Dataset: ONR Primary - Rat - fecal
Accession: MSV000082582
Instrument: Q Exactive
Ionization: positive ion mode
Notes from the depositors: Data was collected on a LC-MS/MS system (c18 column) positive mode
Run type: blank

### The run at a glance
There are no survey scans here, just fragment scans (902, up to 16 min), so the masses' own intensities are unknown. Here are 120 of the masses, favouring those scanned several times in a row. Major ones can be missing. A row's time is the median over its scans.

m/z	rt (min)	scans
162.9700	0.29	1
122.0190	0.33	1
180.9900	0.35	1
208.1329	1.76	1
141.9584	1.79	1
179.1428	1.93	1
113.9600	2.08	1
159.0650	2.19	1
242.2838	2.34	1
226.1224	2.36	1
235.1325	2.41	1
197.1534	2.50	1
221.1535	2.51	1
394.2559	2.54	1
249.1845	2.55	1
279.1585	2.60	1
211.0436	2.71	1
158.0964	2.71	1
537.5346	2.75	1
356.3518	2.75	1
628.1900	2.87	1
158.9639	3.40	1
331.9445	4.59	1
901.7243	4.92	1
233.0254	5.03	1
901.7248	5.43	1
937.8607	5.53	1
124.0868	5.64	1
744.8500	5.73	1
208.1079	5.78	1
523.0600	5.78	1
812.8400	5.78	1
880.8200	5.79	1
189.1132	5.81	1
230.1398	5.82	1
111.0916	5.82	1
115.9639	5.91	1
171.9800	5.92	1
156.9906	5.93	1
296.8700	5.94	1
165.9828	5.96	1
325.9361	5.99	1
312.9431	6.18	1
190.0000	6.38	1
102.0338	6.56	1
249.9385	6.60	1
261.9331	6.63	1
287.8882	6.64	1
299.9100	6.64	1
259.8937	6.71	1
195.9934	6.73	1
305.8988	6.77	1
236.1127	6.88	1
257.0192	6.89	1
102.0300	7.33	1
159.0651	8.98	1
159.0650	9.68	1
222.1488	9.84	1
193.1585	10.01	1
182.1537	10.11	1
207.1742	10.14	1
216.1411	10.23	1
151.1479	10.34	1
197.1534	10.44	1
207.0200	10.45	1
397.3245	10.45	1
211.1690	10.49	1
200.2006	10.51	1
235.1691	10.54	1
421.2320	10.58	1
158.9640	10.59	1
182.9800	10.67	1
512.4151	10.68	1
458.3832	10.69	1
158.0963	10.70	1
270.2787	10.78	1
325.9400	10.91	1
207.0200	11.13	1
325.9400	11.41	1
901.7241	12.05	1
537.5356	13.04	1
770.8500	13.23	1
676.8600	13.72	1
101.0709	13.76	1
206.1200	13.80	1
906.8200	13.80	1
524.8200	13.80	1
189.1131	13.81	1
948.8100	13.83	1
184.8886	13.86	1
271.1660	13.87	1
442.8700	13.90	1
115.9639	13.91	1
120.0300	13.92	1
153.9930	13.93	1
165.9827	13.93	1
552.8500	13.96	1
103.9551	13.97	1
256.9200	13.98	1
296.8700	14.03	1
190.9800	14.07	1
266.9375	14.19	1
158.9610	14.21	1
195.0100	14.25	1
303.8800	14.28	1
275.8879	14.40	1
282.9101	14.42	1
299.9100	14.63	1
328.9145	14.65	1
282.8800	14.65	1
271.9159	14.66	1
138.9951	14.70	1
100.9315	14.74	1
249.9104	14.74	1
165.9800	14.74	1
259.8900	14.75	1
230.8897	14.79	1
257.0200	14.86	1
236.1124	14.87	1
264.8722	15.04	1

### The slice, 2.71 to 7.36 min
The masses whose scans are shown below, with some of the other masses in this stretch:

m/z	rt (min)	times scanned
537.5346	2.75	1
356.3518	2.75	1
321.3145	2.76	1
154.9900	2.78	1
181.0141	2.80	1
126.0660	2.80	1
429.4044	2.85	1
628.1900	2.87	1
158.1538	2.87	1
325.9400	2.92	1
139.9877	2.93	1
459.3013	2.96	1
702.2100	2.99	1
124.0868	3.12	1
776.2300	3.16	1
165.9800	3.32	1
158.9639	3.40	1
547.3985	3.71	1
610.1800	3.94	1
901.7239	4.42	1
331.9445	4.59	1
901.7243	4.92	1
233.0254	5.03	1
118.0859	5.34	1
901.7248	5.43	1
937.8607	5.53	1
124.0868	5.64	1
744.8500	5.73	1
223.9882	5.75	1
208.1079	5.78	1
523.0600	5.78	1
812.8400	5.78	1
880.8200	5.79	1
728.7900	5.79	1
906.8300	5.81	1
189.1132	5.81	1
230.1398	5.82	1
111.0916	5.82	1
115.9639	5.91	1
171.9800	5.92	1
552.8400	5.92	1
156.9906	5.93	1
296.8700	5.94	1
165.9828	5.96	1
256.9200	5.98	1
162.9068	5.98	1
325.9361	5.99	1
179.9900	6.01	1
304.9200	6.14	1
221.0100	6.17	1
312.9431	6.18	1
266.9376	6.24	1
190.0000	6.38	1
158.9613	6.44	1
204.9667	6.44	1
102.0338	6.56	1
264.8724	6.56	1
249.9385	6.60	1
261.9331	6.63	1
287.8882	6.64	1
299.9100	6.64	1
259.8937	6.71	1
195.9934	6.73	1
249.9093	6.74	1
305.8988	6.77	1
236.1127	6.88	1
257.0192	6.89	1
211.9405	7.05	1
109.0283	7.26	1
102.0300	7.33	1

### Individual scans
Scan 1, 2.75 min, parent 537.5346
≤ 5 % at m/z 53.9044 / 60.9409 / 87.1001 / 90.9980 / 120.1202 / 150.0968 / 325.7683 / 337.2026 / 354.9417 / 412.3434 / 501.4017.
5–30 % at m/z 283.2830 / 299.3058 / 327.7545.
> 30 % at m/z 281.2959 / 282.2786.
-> Tentatively N-[2-(hexadecanoylamino)ethyl]hexadecanamide, CCCCCCCCCCCCCCCC(=O)NCCNC(=O)CCCCCCCCCCCCCCC or a related isomer (C34H68N2O2, [M+H]+). A better scan would help confirm this. (p = 0.52).
Peak formulas, by exact mass:
  281.2959 C18H37N2+
  282.2786 C18H36NO+
  299.3058 C18H39N2O+

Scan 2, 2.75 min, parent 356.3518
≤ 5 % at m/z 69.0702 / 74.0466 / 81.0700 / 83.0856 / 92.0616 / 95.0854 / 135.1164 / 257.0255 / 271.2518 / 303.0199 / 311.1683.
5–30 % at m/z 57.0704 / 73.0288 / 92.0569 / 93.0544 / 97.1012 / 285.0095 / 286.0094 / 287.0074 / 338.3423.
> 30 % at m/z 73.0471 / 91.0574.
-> Tentative composition C22H46NO2+. Some main peaks are unassigned, so the spectrum may be mixed.

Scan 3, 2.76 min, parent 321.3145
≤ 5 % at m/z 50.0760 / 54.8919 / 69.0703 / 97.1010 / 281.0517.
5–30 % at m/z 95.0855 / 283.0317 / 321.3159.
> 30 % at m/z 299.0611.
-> Reads as siloxane background ion. (p = 0.95)

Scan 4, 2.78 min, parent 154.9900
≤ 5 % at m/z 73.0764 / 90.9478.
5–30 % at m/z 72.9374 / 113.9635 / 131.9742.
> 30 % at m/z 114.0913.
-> Reads as inorganic or metal-containing ion. A better scan would help confirm this. (p = 0.78)

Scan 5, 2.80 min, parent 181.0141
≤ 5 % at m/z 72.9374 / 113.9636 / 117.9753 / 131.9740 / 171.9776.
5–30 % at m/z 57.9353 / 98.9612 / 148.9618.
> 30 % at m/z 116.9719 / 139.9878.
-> Reads as inorganic or metal-containing ion. (p = 0.80)

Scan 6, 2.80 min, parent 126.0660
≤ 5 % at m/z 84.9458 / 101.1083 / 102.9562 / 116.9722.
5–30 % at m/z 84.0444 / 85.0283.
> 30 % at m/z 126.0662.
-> Ion formula C5H8N3O+; adduct and structure open. A better scan would help confirm this.

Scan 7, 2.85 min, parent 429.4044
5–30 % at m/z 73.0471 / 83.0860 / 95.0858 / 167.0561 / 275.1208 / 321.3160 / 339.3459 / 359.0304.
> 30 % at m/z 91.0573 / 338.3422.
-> Reads as siloxane background ion. (p = 0.95)

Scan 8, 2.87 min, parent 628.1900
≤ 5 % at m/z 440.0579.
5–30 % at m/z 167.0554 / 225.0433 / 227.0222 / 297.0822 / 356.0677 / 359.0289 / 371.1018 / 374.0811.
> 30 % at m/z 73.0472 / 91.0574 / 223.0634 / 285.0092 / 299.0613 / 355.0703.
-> Reads as siloxane background ion. (p = 0.95)

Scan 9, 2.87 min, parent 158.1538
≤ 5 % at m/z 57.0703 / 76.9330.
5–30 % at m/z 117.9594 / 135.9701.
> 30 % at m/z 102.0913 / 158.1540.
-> C9H20NO+; most likely C9H19NO as [M+H]+. No structure assigned. (p = 0.89).
Structure candidates for C9H19NO [M+H]+, most likely first:
  N,N-dibutylformamide, CCCCN(C=O)CCCC 0.30
  N-tert-butyl-2,2-dimethylpropanamide, CC(C)(C)NC(=O)C(C)(C)C 0.06
  not listed 0.64
Peak formulas, by exact mass:
  57.0703 C4H9+
  102.0913 C5H12NO+ (C4H8 lost)
  158.1540 C9H20NO+ precursor

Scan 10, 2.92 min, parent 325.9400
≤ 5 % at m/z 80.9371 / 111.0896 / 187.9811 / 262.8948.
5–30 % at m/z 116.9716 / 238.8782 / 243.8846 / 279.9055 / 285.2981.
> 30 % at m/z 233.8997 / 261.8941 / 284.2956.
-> Reads as inorganic or metal-containing ion. (p = 0.80)

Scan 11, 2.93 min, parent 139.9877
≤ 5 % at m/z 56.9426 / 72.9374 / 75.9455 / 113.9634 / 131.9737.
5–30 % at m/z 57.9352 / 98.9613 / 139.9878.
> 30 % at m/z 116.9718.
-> Reads as inorganic or metal-containing ion. (p = 0.80)

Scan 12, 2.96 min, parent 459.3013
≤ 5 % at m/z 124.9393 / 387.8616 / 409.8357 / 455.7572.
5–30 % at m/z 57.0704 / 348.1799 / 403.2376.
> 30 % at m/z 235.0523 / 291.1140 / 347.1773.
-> C28H44O3P+; most likely C28H43O3P as [M+H]+. No structure assigned. (p = 0.89). Likely class: Benzene and substituted derivatives.
Structure candidates for C28H43O3P [M+H]+, most likely first:
  bis(2,4-ditert-butylphenyl) hydrogen phosphite, CC(C)(C)c1ccc(OP(O)Oc2ccc(C(C)(C)C)cc2C(C)(C)C)c(C(C)(C)C)c1 0.30
  bis(3,5-ditert-butylphenyl) hydrogen phosphite, CC(C)(C)c1cc(OP(O)Oc2cc(C(C)(C)C)cc(C(C)(C)C)c2)cc(C(C)(C)C)c1 0.03
  bis(3,4-ditert-butylphenyl) hydrogen phosphite, CC(C)(C)c1ccc(OP(O)Oc2ccc(C(C)(C)C)c(C(C)(C)C)c2)cc1C(C)(C)C 0.03
  not listed 0.64
Peak formulas, by exact mass:
  57.0704 C4H9+
  235.0523 C12H12O3P+
  291.1140 C16H20O3P+
  347.1773 C20H28O3P+

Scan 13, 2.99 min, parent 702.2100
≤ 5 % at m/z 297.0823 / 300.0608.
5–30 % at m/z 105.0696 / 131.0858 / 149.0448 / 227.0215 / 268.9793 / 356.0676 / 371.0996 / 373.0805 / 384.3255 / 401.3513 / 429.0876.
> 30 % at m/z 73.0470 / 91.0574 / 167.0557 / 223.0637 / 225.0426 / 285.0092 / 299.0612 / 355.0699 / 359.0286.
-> Reads as siloxane background ion. (p = 0.95)

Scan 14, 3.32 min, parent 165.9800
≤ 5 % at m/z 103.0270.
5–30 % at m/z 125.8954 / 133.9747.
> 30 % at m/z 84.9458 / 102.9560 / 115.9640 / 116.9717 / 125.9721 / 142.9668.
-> Reads as inorganic or metal-containing ion. (p = 0.65)

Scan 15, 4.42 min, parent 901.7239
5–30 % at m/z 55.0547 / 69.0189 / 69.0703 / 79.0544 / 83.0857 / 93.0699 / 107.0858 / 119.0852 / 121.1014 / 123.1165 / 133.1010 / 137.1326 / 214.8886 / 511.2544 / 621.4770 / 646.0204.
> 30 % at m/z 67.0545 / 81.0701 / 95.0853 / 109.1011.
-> Tentative composition C57H98NaO6+.
Peak formulas, by exact mass:
  55.0547 C4H7+
  67.0545 C5H7+
  69.0703 C5H9+
  79.0544 C6H7+
  81.0701 C6H9+
  83.0857 C6H11+
  93.0699 C7H9+
  95.0853 C7H11+
  107.0858 C8H11+
  109.1011 C8H13+
  119.0852 C9H11+
  121.1014 C9H13+
  123.1165 C9H15+
  133.1010 C10H13+
  137.1326 C10H17+

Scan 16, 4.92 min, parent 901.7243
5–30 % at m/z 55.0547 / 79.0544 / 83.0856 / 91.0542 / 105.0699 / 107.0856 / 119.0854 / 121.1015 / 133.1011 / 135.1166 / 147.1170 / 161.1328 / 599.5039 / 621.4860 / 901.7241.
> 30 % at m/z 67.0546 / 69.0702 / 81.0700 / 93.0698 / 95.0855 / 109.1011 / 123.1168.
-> Tentative composition C57H98NaO6+.
Peak formulas, by exact mass:
  55.0547 C4H7+
  67.0546 C5H7+
  69.0702 C5H9+
  79.0544 C6H7+
  81.0700 C6H9+
  83.0856 C6H11+
  91.0542 C7H7+
  93.0698 C7H9+
  95.0855 C7H11+
  105.0699 C8H9+
  107.0856 C8H11+
  109.1011 C8H13+
  119.0854 C9H11+
  121.1015 C9H13+
  123.1168 C9H15+
  133.1011 C10H13+
  135.1166 C10H15+
  147.1170 C11H15+
  161.1328 C12H17+
  901.7241 C57H98NaO6+ precursor

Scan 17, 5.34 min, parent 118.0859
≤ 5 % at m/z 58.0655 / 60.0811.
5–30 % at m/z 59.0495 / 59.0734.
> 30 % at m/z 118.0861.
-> Ion formula C5H12NO2+; adduct and structure open. (p = 1.00).
Peak formulas, by exact mass:
  58.0655 C3H8N+ (C2H4O2 lost)
  59.0495 C3H7O+ (C2H5NO lost)
  60.0811 C3H10N+ (C2H2O2 lost)
  118.0861 C5H12NO2+ precursor

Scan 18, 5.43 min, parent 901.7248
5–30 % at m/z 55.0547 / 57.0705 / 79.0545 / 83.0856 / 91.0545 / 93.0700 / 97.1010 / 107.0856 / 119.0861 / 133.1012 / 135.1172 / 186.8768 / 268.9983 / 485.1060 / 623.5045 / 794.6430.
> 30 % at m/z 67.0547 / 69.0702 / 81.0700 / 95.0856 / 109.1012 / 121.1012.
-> Tentative composition C57H98NaO6+.
Peak formulas, by exact mass:
  55.0547 C4H7+
  57.0705 C4H9+
  67.0547 C5H7+
  69.0702 C5H9+
  79.0545 C6H7+
  81.0700 C6H9+
  83.0856 C6H11+
  91.0545 C7H7+
  93.0700 C7H9+
  95.0856 C7H11+
  97.1010 C7H13+
  107.0856 C8H11+
  109.1012 C8H13+
  119.0861 C9H11+
  121.1012 C9H13+
  133.1012 C10H13+
  135.1172 C10H15+

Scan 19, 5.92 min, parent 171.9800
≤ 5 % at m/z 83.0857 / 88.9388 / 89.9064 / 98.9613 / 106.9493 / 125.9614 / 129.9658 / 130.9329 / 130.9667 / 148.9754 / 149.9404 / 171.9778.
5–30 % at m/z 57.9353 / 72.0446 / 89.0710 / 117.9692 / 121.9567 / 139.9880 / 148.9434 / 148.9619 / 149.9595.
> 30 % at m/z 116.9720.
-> Reads as inorganic or metal-containing ion. (p = 0.80)

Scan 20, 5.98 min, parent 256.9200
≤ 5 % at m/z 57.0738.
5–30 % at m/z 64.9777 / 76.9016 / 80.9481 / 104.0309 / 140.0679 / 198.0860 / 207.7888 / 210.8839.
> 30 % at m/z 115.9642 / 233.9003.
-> Reads as inorganic or metal-containing ion. (p = 0.80)

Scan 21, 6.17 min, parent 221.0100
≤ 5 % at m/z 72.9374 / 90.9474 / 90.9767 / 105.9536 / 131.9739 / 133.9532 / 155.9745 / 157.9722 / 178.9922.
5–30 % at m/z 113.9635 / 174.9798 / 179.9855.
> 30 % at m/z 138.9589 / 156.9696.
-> Reads as inorganic or metal-containing ion. (p = 0.80)

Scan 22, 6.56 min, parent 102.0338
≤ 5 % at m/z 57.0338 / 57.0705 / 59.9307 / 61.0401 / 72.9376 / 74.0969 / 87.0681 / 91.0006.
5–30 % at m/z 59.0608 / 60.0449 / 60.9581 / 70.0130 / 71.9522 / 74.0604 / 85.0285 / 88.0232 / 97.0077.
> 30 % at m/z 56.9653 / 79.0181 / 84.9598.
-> No formula scored well. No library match.

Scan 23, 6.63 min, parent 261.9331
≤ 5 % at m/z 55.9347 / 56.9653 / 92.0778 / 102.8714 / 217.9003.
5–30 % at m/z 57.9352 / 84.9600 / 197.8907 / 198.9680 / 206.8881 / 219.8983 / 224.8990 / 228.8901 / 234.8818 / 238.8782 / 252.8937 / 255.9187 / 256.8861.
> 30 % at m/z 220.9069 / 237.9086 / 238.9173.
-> Reads as inorganic or metal-containing ion. (p = 0.80)

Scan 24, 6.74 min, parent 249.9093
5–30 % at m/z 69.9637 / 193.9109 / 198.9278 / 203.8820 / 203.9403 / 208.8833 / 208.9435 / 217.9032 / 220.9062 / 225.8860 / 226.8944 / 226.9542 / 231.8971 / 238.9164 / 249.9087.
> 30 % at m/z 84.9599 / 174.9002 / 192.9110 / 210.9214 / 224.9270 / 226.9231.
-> Reads as inorganic or metal-containing ion. (p = 0.80)

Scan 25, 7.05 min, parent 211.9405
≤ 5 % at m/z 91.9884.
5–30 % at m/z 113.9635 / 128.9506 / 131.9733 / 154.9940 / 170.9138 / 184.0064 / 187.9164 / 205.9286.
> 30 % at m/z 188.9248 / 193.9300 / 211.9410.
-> Reads as inorganic or metal-containing ion. (p = 0.80)

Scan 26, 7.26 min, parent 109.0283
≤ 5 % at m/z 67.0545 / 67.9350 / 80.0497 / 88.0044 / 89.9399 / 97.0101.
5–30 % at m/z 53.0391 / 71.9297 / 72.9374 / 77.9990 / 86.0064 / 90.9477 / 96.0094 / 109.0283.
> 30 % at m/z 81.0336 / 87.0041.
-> Ion formula C6H5O2+; adduct and structure open. Some main peaks are unassigned, so the spectrum may be mixed.

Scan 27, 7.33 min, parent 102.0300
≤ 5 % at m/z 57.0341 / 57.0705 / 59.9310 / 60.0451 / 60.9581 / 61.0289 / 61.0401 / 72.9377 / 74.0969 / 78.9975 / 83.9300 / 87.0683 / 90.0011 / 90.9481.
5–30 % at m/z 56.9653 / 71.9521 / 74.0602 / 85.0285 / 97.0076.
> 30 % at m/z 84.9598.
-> No formula scored well. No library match.

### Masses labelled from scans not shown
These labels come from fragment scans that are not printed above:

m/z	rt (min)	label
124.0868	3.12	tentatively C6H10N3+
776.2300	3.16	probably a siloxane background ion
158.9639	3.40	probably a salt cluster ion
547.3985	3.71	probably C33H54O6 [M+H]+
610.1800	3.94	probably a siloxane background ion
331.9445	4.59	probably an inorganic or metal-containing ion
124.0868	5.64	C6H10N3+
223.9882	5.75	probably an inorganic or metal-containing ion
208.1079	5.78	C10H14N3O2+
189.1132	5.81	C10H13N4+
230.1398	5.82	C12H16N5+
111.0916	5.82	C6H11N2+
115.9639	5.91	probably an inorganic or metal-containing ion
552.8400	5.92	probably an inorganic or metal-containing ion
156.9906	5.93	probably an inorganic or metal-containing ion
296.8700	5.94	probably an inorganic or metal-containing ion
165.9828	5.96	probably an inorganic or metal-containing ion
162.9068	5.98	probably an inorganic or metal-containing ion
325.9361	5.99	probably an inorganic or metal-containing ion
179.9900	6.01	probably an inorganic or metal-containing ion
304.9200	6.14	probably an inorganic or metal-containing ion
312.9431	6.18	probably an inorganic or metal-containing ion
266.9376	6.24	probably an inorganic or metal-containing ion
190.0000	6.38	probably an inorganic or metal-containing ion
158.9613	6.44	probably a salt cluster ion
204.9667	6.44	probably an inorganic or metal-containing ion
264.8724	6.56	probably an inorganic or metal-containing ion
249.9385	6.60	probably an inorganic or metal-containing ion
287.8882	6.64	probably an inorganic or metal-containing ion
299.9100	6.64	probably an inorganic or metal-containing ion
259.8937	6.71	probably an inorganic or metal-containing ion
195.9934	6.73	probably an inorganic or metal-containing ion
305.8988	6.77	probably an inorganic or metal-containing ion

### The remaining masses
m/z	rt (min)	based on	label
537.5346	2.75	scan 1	tentatively N-[2-(hexadecanoylamino)ethyl]hexadecanamide or an isomer, C34H68N2O2 [M+H]+, usually a lab contaminant
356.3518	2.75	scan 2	tentatively C22H46NO2+ (the spectrum may be mixed)
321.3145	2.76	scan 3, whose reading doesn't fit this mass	unknown
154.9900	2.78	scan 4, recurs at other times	probably an inorganic or metal-containing ion (perhaps background, or a peak's tail)
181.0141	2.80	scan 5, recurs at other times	probably an inorganic or metal-containing ion (perhaps background, or a peak's tail)
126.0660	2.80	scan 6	probably C5H8N3O+
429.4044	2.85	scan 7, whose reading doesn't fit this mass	unknown
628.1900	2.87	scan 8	probably a siloxane background ion
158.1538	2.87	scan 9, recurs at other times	probably C9H19NO [M+H]+ (perhaps background, or a peak's tail)
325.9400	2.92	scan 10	probably an inorganic or metal-containing ion
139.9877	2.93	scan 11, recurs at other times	probably an inorganic or metal-containing ion (perhaps background, or a peak's tail)
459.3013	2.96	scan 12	probably C28H43O3P [M+H]+
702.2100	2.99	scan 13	probably a siloxane background ion
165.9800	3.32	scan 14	probably an inorganic or metal-containing ion
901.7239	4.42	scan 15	tentatively C57H98NaO6+
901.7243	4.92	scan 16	tentatively C57H98NaO6+
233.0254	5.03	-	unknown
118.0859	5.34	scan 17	C5H12NO2+
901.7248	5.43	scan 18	tentatively C57H98NaO6+
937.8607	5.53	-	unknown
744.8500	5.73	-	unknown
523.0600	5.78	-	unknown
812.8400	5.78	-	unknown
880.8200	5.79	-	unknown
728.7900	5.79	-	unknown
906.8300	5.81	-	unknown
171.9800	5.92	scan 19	probably an inorganic or metal-containing ion
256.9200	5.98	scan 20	probably an inorganic or metal-containing ion
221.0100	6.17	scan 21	probably an inorganic or metal-containing ion
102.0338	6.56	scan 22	unknown
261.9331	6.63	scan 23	probably an inorganic or metal-containing ion
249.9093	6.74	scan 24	probably an inorganic or metal-containing ion
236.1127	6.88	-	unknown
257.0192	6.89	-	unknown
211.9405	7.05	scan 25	probably an inorganic or metal-containing ion
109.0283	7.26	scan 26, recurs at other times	probably C6H5O2+ (the spectrum may be mixed) (perhaps background, or a peak's tail)
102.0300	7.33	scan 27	unknown